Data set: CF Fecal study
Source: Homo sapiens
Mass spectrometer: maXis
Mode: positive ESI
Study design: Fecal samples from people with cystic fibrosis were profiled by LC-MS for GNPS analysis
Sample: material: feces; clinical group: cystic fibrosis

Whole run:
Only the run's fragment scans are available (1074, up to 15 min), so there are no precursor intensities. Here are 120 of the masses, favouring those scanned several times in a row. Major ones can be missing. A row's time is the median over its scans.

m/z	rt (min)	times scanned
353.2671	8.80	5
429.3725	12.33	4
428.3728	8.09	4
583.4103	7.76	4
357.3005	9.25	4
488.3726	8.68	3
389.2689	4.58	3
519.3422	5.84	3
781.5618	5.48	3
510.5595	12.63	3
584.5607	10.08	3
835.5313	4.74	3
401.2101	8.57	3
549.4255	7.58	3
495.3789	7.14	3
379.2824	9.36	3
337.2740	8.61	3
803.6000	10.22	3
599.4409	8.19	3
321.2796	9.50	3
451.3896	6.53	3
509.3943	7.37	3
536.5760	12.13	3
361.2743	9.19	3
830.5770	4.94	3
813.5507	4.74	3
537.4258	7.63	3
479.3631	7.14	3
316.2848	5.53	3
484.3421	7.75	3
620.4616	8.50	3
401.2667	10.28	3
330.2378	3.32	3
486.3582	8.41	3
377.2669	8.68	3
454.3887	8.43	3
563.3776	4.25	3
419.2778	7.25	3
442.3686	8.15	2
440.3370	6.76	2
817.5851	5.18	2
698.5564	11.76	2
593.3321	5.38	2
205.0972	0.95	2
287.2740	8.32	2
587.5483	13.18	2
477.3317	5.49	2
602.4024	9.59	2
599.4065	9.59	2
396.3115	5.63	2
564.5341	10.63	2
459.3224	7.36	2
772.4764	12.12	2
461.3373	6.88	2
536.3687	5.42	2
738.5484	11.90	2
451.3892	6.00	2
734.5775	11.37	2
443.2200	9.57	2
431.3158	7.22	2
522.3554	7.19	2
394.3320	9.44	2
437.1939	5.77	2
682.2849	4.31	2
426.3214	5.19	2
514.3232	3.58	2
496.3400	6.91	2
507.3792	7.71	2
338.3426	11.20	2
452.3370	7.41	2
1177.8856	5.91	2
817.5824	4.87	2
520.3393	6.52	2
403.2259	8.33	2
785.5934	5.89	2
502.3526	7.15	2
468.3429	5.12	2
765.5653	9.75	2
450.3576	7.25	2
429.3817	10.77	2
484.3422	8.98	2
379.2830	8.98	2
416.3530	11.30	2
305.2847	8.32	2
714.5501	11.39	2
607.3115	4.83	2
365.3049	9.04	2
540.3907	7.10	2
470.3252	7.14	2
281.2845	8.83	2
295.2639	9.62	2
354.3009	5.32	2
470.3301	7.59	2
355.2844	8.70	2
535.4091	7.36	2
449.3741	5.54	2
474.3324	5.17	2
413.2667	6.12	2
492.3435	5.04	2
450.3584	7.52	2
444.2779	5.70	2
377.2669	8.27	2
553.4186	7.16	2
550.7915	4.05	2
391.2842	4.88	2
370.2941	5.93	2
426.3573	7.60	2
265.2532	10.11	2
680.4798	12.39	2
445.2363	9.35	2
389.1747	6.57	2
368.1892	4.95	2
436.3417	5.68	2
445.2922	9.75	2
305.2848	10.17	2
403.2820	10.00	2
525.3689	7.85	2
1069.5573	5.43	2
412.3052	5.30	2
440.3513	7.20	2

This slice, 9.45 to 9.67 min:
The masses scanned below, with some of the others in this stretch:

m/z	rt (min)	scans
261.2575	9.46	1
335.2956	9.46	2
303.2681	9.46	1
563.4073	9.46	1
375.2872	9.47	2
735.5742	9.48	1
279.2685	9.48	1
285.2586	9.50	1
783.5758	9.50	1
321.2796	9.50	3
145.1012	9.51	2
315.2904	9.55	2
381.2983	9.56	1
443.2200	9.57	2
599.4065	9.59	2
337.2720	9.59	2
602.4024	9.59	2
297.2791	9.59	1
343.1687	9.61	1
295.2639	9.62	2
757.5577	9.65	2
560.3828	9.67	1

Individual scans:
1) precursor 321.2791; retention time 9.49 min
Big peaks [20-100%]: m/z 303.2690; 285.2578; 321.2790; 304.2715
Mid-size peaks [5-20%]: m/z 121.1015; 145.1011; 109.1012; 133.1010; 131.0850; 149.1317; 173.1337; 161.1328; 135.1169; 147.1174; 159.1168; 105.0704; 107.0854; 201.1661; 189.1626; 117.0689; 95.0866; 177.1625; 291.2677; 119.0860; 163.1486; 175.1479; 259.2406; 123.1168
A weak lead: FA 21:3, C21H36O2, [M+H]+.
Peaks: 105.0704 = C8H9+ | 107.0854 = C8H11+ | 109.1012 = C8H13+ | 117.0689 = C9H9+ | 119.0860 = C9H11+ | 121.1015 = C9H13+ | 123.1168 = C9H15+ | 131.0850 = C10H11+ | 133.1010 = C10H13+ | 135.1169 = C10H15+ | 145.1011 = C11H13+ | 147.1174 = C11H15+ | 149.1317 = C11H17+ | 159.1168 = C12H15+ | 161.1328 = C12H17+ | 163.1486 = C12H19+ | 175.1479 = C13H19+ | 259.2406 = C19H31+ (C2H6O2 lost) | 285.2578 = C21H33+ (2 H2O lost) | 291.2677 = C20H35O+ (CH2O lost) | 303.2690 = C21H35O+ (H2O lost) | 321.2790 = C21H37O2+ precursor

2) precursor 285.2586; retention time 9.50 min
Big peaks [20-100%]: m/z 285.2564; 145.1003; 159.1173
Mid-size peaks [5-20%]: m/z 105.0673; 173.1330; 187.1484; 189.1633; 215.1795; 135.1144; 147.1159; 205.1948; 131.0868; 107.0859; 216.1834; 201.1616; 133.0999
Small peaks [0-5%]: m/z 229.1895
Elutes with scan 1, and the two masses fit one molecule, C21H36O2, as [M+H]+ there and [M+H-2H2O]+ here. So this ion is probably C21H33+.
Peaks: 107.0859 = C8H11+ | 145.1003 = C11H13+ | 147.1159 = C11H15+ | 159.1173 = C12H15+ | 173.1330 = C13H17+ | 187.1484 = C14H19+ (C7H14 lost) | 189.1633 = C14H21+ (C7H12 lost) | 205.1948 = C15H25+ (C6H8 lost) | 215.1795 = C16H23+ (C5H10 lost) | 285.2564 = C21H33+ precursor

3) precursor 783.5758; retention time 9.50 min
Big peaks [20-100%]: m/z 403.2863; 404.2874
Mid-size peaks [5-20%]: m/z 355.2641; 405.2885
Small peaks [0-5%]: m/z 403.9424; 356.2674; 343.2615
Best ion formula, uncertain: C48H79O8+. This scan alone may not settle the call.

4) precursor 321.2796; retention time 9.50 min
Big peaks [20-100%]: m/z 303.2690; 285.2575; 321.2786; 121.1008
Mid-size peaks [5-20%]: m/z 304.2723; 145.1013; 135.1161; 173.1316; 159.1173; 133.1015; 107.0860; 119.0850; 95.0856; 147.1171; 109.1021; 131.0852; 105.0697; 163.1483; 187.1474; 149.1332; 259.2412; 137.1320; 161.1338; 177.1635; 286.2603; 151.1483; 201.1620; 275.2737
The ion is C21H37O2+.
Peaks: 95.0856 = C7H11+ | 105.0697 = C8H9+ | 107.0860 = C8H11+ | 109.1021 = C8H13+ | 119.0850 = C9H11+ | 121.1008 = C9H13+ | 131.0852 = C10H11+ | 133.1015 = C10H13+ | 135.1161 = C10H15+ | 137.1320 = C10H17+ | 145.1013 = C11H13+ | 147.1171 = C11H15+ | 149.1332 = C11H17+ | 151.1483 = C11H19+ | 159.1173 = C12H15+ | 163.1483 = C12H19+ | 173.1316 = C13H17+ | 177.1635 = C13H21+ | 259.2412 = C19H31+ (C2H6O2 lost) | 275.2737 = C20H35+ (CH2O2 lost) | 285.2575 = C21H33+ (2 H2O lost) | 303.2690 = C21H35O+ (H2O lost) | 321.2786 = C21H37O2+ precursor

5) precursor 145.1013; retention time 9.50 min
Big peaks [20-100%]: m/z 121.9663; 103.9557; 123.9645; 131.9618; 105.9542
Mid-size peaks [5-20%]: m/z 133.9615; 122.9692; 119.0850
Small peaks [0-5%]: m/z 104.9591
Best ion formula, uncertain: C11H13+. May be an in-source fragment. Some main peaks are unassigned, so the spectrum may be mixed.

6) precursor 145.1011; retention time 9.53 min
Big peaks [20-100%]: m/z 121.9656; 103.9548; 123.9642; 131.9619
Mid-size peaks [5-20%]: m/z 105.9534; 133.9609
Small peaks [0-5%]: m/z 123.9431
Best ion formula, uncertain: C11H13+. May be an in-source fragment. Some main peaks are unassigned, so the spectrum may be mixed.

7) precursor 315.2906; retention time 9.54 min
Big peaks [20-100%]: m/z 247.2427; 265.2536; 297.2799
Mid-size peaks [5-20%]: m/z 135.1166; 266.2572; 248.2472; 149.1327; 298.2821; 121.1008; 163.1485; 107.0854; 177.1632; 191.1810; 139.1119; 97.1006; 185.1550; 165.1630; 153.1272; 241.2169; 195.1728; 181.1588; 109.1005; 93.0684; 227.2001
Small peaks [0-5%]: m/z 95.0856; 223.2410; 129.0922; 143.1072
Ion C19H39O3+, likely [M+H]+ of C19H38O3; structure open. Class: Fatty Acyls.
Structure candidates for C19H38O3 [M+H]+, most likely first: methyl 10-hydroxyoctadecanoate, CCCCCCCCC(O)CCCCCCCCC(=O)OC (0.15) | methyl 11-hydroxyoctadecanoate, CCCCCCCC(O)CCCCCCCCCC(=O)OC (0.11) | Methyl 12-hydroxyoctadecanoate, CCCCCCC(O)CCCCCCCCCCC(=O)OC (0.09) | methyl 13-hydroxyoctadecanoate, CCCCCC(O)CCCCCCCCCCCC(=O)OC (0.09) | methyl (9R)-9-hydroxyoctadecanoate, CCCCCCCCCC(O)CCCCCCCC(=O)OC (0.09) | not listed (0.47)
Peaks: 95.0856 = C7H11+ | 97.1006 = C7H13+ | 107.0854 = C8H11+ | 109.1005 = C8H13+ | 121.1008 = C9H13+ | 135.1166 = C10H15+ | 139.1119 = C9H15O+ | 143.1072 = C8H15O2+ | 149.1327 = C11H17+ | 153.1272 = C10H17O+ | 163.1485 = C12H19+ | 165.1630 = C12H21+ | 223.2410 = C16H31+ (C3H8O3 lost) | 227.2001 = C14H27O2+ (C5H12O lost) | 241.2169 = C15H29O2+ (C4H10O lost) | 247.2427 = C18H31+ | 265.2536 = C18H33O+ | 297.2799 = C19H37O2+ (H2O lost)

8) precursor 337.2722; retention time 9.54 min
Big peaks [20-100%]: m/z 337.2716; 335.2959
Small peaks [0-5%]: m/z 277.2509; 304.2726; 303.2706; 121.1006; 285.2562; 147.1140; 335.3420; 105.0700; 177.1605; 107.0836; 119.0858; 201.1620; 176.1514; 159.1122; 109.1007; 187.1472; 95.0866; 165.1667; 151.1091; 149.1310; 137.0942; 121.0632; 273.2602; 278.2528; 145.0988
Comes out with scan 7, and together they fit one molecule, C19H38O3, as [M+H]+ there and [M+Na]+ here. From this scan alone: Best ion formula, uncertain: C21H37O3+. This scan alone may not settle the call.

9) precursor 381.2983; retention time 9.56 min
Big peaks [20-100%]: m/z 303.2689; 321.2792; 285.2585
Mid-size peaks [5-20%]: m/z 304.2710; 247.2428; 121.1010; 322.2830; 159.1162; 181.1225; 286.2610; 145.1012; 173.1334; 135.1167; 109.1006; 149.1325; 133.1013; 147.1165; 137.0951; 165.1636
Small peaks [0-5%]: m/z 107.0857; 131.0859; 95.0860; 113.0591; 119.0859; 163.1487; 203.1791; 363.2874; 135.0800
Best ion formula, uncertain: C23H41O4+.
Structure candidates for C23H40O4 [M+H]+, most likely first: Persin, CCCCCC=CCC=CCCCCCCCC(=O)CC(O)COC(C)=O (0.16) | not listed (0.84)
Peaks: 95.0860 = C7H11+ | 107.0857 = C8H11+ | 109.1006 = C8H13+ | 113.0591 = C6H9O2+ | 119.0859 = C9H11+ | 121.1010 = C9H13+ | 131.0859 = C10H11+ | 133.1013 = C10H13+ | 135.1167 = C10H15+ | 137.0951 = C9H13O+ | 145.1012 = C11H13+ | 147.1165 = C11H15+ | 149.1325 = C11H17+ | 159.1162 = C12H15+ | 163.1487 = C12H19+ | 165.1636 = C12H21+ | 181.1225 = C11H17O2+ | 203.1791 = C15H23+ | 247.2428 = C18H31+ | 285.2585 = C21H33+ | 303.2689 = C21H35O+ (C2H6O3 lost) | 321.2792 = C21H37O2+ (C2H4O2 lost)

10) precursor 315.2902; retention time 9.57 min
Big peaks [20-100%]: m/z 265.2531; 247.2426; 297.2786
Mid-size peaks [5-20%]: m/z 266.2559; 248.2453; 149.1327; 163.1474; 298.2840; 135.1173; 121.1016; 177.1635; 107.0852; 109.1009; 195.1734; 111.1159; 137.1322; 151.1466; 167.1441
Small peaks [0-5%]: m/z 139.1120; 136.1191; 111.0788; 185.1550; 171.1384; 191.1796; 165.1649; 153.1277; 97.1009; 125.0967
Ion C19H39O3+, likely [M+H]+ of C19H38O3; structure open.
Structure candidates for C19H38O3 [M+H]+, most likely first: methyl 10-hydroxyoctadecanoate, CCCCCCCCC(O)CCCCCCCCC(=O)OC (0.15) | methyl 11-hydroxyoctadecanoate, CCCCCCCC(O)CCCCCCCCCC(=O)OC (0.11) | Methyl 12-hydroxyoctadecanoate, CCCCCCC(O)CCCCCCCCCCC(=O)OC (0.09) | methyl 13-hydroxyoctadecanoate, CCCCCC(O)CCCCCCCCCCCC(=O)OC (0.09) | methyl (9R)-9-hydroxyoctadecanoate, CCCCCCCCCC(O)CCCCCCCC(=O)OC (0.09) | not listed (0.47)
Peaks: 107.0852 = C8H11+ | 109.1009 = C8H13+ | 111.1159 = C8H15+ | 121.1016 = C9H13+ | 135.1173 = C10H15+ | 137.1322 = C10H17+ | 139.1120 = C9H15O+ | 149.1327 = C11H17+ | 163.1474 = C12H19+ | 171.1384 = C10H19O2+ | 247.2426 = C18H31+ | 265.2531 = C18H33O+ | 297.2786 = C19H37O2+ (H2O lost)

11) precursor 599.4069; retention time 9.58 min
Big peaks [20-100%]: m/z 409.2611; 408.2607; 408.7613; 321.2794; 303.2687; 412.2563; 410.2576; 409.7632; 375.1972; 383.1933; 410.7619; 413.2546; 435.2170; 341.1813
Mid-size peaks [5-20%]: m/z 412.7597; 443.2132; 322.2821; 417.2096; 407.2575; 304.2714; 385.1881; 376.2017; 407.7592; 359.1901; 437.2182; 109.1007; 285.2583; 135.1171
Fragments with one fitting formula: 135.1171 C10H15+, 109.1007 C8H13+.

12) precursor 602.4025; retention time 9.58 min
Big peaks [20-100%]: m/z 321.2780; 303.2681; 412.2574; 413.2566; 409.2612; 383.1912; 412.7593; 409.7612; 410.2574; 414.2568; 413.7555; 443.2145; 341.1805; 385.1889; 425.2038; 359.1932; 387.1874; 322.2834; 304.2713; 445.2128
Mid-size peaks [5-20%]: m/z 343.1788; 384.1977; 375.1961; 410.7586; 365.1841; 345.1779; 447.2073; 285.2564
Unknown.

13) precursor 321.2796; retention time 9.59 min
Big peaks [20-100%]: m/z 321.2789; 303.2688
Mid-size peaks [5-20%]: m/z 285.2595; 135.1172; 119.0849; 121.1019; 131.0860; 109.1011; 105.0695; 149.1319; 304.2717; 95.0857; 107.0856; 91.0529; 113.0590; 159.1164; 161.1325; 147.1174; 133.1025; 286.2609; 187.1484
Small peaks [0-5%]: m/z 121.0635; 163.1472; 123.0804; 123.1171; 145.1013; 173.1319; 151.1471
A weak lead: FA 21:3, C21H36O2, [M+H]+.
Peaks: 95.0857 = C7H11+ | 105.0695 = C8H9+ | 107.0856 = C8H11+ | 109.1011 = C8H13+ | 113.0590 = C6H9O2+ | 119.0849 = C9H11+ | 121.1019 = C9H13+ | 123.0804 = C8H11O+ | 123.1171 = C9H15+ | 131.0860 = C10H11+ | 135.1172 = C10H15+ | 145.1013 = C11H13+ | 147.1174 = C11H15+ | 149.1319 = C11H17+ | 151.1471 = C11H19+ | 159.1164 = C12H15+ | 161.1325 = C12H17+ | 163.1472 = C12H19+ | 173.1319 = C13H17+ | 303.2688 = C21H35O+ (H2O lost) | 321.2789 = C21H37O2+ precursor

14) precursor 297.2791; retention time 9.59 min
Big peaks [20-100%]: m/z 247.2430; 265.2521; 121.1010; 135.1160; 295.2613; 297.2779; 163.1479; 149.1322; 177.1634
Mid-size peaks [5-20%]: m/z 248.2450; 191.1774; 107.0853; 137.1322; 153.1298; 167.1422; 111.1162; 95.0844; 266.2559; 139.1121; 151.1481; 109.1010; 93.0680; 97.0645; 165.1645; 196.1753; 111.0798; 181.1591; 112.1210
Elutes with scan 7, and the two masses fit one molecule, C19H38O3, as [M+H]+ there and [M+H-H2O]+ here. That would make the ion C19H37O2+.
Peaks: 97.0645 = C6H9O+ | 107.0853 = C8H11+ | 109.1010 = C8H13+ | 111.0798 = C7H11O+ | 111.1162 = C8H15+ | 121.1010 = C9H13+ | 135.1160 = C10H15+ | 137.1322 = C10H17+ | 139.1121 = C9H15O+ | 149.1322 = C11H17+ | 151.1481 = C11H19+ | 163.1479 = C12H19+ | 165.1645 = C12H21+ | 167.1422 = C11H19O+ | 181.1591 = C12H21O+ | 247.2430 = C18H31+ | 265.2521 = C18H33O+ (CH4O lost) | 297.2779 = C19H37O2+ precursor

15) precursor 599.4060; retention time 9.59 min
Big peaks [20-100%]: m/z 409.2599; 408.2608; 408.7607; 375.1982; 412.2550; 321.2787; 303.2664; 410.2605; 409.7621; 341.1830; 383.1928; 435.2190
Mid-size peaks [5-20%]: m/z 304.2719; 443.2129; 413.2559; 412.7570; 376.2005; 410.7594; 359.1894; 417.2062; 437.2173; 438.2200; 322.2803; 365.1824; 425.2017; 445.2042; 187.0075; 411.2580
Unassigned.

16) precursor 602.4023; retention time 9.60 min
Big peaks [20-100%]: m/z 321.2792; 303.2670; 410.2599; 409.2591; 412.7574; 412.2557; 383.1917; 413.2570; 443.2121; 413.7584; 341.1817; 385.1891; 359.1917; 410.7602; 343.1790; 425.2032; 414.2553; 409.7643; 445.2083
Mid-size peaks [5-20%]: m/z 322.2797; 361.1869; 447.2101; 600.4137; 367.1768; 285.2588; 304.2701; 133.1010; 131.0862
Fragments with one fitting formula: 133.1010 C10H13+, 131.0862 C10H11+.

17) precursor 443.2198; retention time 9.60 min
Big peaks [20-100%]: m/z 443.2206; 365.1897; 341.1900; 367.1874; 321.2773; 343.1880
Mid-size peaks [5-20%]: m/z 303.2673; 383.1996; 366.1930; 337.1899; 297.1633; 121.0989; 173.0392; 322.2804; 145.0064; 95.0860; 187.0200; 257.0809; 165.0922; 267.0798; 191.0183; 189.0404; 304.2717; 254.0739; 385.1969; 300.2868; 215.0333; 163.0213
Neutral losses: C2H4O2 to 383.1996. Fragments with one fitting formula: 95.0860 C7H11+.

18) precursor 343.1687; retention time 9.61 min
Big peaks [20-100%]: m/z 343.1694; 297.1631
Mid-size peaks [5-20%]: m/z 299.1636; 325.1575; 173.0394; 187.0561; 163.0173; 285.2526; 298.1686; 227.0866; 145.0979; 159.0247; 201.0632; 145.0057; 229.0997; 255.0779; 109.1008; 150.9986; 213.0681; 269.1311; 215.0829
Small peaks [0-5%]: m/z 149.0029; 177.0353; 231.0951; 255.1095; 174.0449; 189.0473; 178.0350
Neutral losses: H2O to 325.1575, CH2O2 to 297.1631. Fragments with one fitting formula: 109.1008 C8H13+.

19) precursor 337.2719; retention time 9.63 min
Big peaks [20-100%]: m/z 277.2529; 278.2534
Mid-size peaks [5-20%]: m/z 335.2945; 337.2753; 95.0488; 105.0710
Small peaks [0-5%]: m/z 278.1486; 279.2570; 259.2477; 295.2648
Appears at about the same time as scan 7, and together they fit one molecule, C19H38O3, as [M+H]+ there and [M+Na]+ here. That would make the ion C19H38NaO3+.
Structure candidates for C19H38O3 [M+Na]+, most likely first: methyl 10-hydroxyoctadecanoate, CCCCCCCCC(O)CCCCCCCCC(=O)OC (0.17) | methyl (9R)-9-hydroxyoctadecanoate, CCCCCCCCCC(O)CCCCCCCC(=O)OC (0.08) | methyl 13-hydroxyoctadecanoate, CCCCCC(O)CCCCCCCCCCCC(=O)OC (0.05) | Methyl 12-hydroxyoctadecanoate, CCCCCCC(O)CCCCCCCCCCC(=O)OC (0.05) | not listed (0.65)
Peaks: 95.0488 = C6H7O+ | 277.2529 = C19H33O+

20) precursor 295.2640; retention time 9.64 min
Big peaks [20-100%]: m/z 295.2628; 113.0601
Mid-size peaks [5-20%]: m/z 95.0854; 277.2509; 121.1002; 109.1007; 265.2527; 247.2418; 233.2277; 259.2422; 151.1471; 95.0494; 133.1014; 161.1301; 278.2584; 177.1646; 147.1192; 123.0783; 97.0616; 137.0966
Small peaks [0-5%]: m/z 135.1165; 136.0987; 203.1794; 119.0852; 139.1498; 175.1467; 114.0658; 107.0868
The ion is C19H35O2+.
Peaks: 95.0494 = C6H7O+ | 95.0854 = C7H11+ | 109.1007 = C8H13+ | 113.0601 = C6H9O2+ | 119.0852 = C9H11+ | 121.1002 = C9H13+ | 133.1014 = C10H13+ | 135.1165 = C10H15+ | 137.0966 = C9H13O+ | 151.1471 = C11H19+ | 177.1646 = C13H21+ | 247.2418 = C18H31+ (CH4O2 lost) | 259.2422 = C19H31+ (2 H2O lost) | 265.2527 = C18H33O+ (CH2O lost) | 295.2628 = C19H35O2+ precursor

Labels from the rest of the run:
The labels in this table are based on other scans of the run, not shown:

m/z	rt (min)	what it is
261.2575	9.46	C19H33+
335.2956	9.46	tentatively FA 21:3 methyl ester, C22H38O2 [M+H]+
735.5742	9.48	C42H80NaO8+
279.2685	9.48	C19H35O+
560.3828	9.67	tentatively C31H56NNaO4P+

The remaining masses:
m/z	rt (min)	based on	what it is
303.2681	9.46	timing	probably [M+H-H2O]+ of the molecule that gives 321.2796 (tentatively FA 21:3)
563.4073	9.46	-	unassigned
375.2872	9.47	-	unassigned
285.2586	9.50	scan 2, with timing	probably [M+H-2H2O]+ of the molecule that gives 321.2796 (tentatively FA 21:3)
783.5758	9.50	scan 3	tentatively C48H79O8+
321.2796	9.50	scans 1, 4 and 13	tentatively FA 21:3, C21H36O2 [M+H]+
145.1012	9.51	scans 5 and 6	tentatively C11H13+ (the spectrum may be mixed)
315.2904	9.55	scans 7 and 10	probably C19H38O3 [M+H]+
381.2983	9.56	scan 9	tentatively C23H41O4+
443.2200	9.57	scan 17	unassigned
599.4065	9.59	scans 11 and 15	unassigned
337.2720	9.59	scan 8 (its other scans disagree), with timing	tentatively C21H37O3+, though it may just be [M+Na]+ of the molecule that gives 315.2904 (C19H38O3)
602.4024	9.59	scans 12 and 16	unassigned
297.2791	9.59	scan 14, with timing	probably [M+H-H2O]+ of the molecule that gives 315.2904 (C19H38O3)
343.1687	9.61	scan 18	unassigned
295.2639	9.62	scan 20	C19H35O2+
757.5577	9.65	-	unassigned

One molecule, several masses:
- At 9.50 min, 3 masses probably come from one molecule, tentatively FA 21:3 (C21H36O2): 321.2796 [M+H]+, 303.2681 [M+H-H2O]+ and 285.2586 [M+H-2H2O]+.
- At 9.55 min, 2 masses probably come from one molecule, C19H38O3: 315.2904 [M+H]+ and 297.2791 [M+H-H2O]+.